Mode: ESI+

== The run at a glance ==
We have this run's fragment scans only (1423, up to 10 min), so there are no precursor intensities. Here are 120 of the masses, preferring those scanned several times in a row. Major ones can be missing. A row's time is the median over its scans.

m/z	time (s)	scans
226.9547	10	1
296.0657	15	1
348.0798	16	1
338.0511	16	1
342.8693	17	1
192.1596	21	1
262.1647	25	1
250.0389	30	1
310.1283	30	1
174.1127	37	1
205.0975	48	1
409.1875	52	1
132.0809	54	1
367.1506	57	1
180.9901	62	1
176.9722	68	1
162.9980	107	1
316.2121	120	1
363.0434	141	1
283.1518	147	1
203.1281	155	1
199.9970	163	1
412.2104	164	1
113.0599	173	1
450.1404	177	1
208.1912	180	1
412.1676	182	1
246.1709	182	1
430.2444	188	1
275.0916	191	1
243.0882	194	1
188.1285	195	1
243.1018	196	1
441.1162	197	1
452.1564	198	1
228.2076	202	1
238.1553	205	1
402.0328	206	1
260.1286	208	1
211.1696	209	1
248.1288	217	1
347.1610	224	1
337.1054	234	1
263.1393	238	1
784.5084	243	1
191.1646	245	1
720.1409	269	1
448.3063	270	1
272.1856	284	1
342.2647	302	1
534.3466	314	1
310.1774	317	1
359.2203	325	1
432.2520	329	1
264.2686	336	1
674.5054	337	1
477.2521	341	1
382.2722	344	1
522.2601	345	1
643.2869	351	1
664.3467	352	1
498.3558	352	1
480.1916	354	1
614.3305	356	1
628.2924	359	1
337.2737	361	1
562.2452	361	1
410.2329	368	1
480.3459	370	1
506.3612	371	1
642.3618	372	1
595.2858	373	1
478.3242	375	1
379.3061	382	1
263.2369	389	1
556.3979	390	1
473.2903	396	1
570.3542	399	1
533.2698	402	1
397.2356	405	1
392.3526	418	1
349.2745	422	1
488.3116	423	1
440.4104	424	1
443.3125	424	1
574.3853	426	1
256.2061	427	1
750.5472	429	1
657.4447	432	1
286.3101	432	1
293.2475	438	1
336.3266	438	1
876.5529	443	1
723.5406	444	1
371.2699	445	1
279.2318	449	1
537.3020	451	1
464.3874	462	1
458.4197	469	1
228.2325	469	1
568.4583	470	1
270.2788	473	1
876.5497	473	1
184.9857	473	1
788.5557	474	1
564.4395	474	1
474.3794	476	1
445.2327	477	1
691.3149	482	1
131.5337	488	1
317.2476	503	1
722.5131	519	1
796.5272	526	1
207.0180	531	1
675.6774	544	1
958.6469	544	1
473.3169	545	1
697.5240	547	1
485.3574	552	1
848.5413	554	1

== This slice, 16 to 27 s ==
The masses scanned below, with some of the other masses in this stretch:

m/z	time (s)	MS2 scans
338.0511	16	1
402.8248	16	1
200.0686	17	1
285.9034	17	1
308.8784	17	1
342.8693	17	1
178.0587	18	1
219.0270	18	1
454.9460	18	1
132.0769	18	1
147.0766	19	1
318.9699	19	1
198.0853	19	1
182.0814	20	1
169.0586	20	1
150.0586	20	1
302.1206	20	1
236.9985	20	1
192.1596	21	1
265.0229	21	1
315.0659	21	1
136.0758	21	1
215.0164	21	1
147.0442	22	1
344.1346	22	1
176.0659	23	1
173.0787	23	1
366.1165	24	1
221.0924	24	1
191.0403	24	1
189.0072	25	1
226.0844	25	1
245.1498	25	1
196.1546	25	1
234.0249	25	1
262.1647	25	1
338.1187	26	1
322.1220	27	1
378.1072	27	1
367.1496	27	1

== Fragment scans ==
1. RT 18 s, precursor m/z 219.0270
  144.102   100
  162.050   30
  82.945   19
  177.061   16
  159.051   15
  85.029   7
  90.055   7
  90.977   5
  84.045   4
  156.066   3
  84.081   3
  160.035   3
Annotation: Best ion formula, uncertain: C6H12KO6+. Another ion of the same compound would help confirm this. Much of the strong signal is not assigned to this ion.

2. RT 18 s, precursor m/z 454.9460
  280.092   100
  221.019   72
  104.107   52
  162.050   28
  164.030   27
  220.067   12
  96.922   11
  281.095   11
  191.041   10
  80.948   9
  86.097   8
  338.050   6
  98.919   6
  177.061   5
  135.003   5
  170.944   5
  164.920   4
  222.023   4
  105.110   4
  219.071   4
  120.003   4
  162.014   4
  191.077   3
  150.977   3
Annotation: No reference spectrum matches. No formula scored well. Small ions: 104.107 C5H14NO+, 86.097 C5H12N+. Commonly read as 104.107 (choline), though other structures fit.

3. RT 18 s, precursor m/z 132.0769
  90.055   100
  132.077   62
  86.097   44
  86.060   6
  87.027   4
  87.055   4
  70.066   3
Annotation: Likely Creatine, CN(CC(=O)O)C(=N)N (C4H9N3O2, [M+H]+). (p = 0.89). Likely class: Carboxylic acids and derivatives.
Ranked candidates for C4H9N3O2 [M+H]+: Creatine, CN(CC(=O)O)C(=N)N (0.89) | other (0.11)
Peak assignments: 132.077 C4H10N3O2+ precursor | 90.055 C3H8NO2+ loss of CH2N2

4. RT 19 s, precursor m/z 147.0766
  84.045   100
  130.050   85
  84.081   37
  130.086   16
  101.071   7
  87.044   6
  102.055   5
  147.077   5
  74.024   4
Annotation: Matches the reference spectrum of Glutamine. Formula C5H10N2O3, ion [M+H]+, structure N=C(O)CCC(N)C(=O)O.
Peak assignments: 147.077 C5H11N2O3+ precursor | 130.050 C5H8NO3+ loss of NH3 | 102.055 C4H8NO2+ loss of CH3NO | 101.071 C4H9N2O+ loss of CH2O2 | 84.045 C4H6NO+ loss of CH5NO2

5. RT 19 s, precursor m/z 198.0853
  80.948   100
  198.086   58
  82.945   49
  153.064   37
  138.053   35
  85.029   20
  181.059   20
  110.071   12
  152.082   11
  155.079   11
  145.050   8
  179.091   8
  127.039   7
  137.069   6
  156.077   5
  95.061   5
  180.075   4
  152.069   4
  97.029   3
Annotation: Best structure, with high confidence: Citrulline, NC(=O)NCCCC(N)C(=O)O (C6H13N3O3, [M+Na]+).

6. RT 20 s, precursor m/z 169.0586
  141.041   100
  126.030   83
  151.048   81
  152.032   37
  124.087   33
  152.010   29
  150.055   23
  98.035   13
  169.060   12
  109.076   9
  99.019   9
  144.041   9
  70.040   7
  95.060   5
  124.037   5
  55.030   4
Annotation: Comes out with scan 4, and the two masses fit one molecule, C5H10N2O3, as [M+H]+ there and [M+Na]+ here. The ion is then C5H10N2NaO3+.

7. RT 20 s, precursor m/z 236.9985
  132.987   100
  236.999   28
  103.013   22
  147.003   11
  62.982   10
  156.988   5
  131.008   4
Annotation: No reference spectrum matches. Tentative formulas, best first: C8H10ClO4S+ 0.09.

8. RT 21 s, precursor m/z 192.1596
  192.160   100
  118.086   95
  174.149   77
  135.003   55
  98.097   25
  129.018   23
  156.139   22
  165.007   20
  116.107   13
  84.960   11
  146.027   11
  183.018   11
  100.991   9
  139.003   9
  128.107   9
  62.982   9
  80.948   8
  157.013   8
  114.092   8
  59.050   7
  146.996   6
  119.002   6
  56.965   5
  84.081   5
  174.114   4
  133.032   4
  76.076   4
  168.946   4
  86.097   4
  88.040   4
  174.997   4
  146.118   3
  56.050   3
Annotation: Tentatively Triisopropanolamine, CC(O)CN(CC(C)O)CC(C)O (C9H21NO3, [M+H]+). (p = 0.57).
Ranked candidates for C9H21NO3 [M+H]+: Triisopropanolamine, CC(O)CN(CC(C)O)CC(C)O (0.57) | other (0.43)
Peak assignments: 192.160 C9H22NO3+ precursor | 174.149 C9H20NO2+ loss of H2O | 156.139 C9H18NO+ loss of 2 H2O | 128.107 C7H14NO+ | 118.086 C5H12NO2+ loss of C4H10O | 116.107 C6H14NO+ loss of C3H8O2 | 114.092 C6H12NO+ | 98.097 C6H12N+ | 84.081 C5H10N+ | 76.076 C3H10NO+ | 59.050 C3H7O+

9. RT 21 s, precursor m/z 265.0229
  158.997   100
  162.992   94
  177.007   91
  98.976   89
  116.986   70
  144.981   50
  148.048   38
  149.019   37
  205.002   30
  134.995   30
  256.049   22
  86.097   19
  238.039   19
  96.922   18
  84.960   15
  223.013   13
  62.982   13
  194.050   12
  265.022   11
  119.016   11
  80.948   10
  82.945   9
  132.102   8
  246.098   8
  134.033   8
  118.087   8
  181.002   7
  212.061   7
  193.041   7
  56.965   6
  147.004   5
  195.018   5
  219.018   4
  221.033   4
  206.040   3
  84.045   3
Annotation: Probably not a sample metabolite as such: calcium adduct ion, CaC7H13O8+. (p = 0.51)

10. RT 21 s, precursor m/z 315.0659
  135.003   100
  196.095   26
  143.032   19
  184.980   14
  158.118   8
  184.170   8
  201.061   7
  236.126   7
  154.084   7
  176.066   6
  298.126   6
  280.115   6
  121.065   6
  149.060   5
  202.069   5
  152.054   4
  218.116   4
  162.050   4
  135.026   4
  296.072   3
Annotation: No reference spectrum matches. No formula scored well. Mass differences fit C6H12O6 to 135.003. Small ions: 121.065 C8H9O+.

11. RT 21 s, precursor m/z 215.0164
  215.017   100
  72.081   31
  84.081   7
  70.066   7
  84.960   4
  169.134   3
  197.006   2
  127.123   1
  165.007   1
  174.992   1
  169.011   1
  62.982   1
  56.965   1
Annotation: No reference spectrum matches. Tentative formulas, best first: C4H11N2O4S2+ 0.31.

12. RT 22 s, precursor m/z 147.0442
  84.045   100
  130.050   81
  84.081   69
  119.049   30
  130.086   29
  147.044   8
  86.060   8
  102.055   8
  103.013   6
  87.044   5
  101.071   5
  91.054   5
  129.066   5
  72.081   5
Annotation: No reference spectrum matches. No formula scored well. Mass differences fit CO to 119.049. Small ions: 91.054 C7H7+, 86.060 C4H8NO+, 84.081 C5H10N+, 84.045 C4H6NO+. Commonly read as 84.081 (lysine or pipecolate immonium), 84.045 (glutamate or glutamine fragment), though other structures fit.

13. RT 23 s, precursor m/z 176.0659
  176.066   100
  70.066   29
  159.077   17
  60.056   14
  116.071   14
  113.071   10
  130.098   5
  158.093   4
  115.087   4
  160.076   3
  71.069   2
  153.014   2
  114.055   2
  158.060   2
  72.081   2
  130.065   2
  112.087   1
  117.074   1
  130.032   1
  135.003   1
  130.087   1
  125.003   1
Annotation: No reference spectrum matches. No formula scored well. Small ions: 113.071 C5H9N2O+.

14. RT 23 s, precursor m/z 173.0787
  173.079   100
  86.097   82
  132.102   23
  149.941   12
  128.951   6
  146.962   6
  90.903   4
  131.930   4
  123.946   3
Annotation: Reads as inorganic or metal-containing ion. This scan alone may not settle the call. (p = 0.78)

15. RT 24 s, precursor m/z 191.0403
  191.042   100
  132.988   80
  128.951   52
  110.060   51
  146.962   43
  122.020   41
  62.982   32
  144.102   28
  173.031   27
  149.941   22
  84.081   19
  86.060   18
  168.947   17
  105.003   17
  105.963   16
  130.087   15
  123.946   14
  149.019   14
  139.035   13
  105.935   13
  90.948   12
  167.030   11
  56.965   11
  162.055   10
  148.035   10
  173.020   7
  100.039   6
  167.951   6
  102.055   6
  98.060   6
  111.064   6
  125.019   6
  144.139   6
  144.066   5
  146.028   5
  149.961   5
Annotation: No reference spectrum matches. No formula scored well. Mass differences fit H2O to 173.031, HNCO to 148.035.

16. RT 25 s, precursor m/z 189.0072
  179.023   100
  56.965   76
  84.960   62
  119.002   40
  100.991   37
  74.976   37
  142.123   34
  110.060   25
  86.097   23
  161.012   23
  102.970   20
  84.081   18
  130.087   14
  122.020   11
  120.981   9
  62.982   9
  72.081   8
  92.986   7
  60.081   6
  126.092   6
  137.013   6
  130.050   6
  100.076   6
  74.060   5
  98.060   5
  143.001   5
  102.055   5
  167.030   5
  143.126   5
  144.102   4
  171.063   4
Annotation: Probably not a sample metabolite as such: calcium adduct ion, CaC5H9O5+. (p = 0.54)

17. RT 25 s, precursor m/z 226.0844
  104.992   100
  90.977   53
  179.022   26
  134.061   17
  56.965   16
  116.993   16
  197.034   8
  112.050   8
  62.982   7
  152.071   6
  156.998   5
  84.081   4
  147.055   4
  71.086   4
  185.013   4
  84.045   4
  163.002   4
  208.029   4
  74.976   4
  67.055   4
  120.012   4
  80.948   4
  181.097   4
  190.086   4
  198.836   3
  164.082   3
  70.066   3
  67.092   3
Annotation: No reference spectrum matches. No formula scored well. Small ions: 152.071 C8H10NO2+.

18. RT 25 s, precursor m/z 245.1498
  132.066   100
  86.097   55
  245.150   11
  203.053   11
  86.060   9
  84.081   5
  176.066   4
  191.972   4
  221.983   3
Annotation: [M+H]+ of C11H20N2O4; a weak lead is CC(C)CC(N)C(=O)N1CC(O)CC1C(=O)O or something close to it. (p = 0.68).
Peak assignments: 245.150 C11H21N2O4+ precursor | 132.066 C5H10NO3+ | 86.097 C5H12N+ | 86.060 C4H8NO+ | 84.081 C5H10N+

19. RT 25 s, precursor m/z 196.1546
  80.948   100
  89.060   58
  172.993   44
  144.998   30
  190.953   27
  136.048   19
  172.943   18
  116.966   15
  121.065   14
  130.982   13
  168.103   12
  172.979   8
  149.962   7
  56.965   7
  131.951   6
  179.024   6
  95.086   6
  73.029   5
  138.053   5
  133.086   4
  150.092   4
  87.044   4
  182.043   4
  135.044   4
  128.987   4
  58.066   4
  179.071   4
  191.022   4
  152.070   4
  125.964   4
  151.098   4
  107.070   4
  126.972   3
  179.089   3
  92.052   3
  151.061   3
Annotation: Composition C8H22NO4+; not identified further. This scan alone may not settle the call. Much of the strong signal is not assigned to this ion.

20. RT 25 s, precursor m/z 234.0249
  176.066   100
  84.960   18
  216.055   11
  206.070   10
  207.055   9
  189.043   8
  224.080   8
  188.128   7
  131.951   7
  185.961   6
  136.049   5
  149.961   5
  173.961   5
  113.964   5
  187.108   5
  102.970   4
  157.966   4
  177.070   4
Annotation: Best ion formula, uncertain: C4H10N3NaO5P+. This spectrum alone may not be enough to confirm it. Much of the strong signal is not assigned to this ion.

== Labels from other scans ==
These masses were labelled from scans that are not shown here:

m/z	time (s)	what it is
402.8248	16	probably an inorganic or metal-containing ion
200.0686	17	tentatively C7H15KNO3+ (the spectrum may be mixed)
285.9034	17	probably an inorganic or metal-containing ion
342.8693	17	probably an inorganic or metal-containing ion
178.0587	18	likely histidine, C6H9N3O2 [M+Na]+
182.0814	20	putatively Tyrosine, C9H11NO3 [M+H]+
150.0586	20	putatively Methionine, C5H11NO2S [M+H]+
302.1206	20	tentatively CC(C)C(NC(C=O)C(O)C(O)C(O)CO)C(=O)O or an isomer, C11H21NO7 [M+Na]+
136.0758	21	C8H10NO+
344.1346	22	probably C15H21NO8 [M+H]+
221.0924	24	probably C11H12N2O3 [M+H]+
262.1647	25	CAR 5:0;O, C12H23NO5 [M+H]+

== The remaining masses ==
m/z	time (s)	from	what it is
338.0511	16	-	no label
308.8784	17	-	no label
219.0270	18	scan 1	tentatively C6H12KO6+ (the spectrum may be mixed)
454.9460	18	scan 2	no label
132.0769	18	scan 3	likely Creatine, C4H9N3O2 [M+H]+
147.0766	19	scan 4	putatively Glutamine, C5H10N2O3 [M+H]+
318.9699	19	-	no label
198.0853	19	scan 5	likely Citrulline, C6H13N3O3 [M+Na]+
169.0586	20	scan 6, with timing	probably [M+Na]+ of the molecule that gives 147.0766 (putatively Glutamine)
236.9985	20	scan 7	no label
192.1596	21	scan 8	tentatively Triisopropanolamine, C9H21NO3 [M+H]+, usually a lab contaminant
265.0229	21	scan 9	probably a calcium adduct ion
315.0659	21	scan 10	no label
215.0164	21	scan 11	no label
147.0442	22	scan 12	no label
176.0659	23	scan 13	no label
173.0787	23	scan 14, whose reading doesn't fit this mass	no label
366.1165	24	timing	probably [M+Na]+ of the molecule that gives 344.1346 (C15H21NO8)
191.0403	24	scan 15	no label
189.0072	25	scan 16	probably a calcium adduct ion
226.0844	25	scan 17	no label
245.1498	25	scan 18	tentatively CC(C)CC(N)C(=O)N1CC(O)CC1C(=O)O or an isomer, C11H20N2O4 [M+H]+
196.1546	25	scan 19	probably C8H22NO4+ (the spectrum may be mixed)
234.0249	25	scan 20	tentatively C4H10N3NaO5P+ (the spectrum may be mixed)
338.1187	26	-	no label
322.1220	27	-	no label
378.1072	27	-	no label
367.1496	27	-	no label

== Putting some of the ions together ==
- At 19 s, 2 masses probably come from one molecule, putatively Glutamine (C5H10N2O3): 147.0766 [M+H]+ and 169.0586 [M+Na]+.
- At 22 s, 2 masses probably come from one molecule, C15H21NO8: 344.1346 [M+H]+ and 366.1165 [M+Na]+.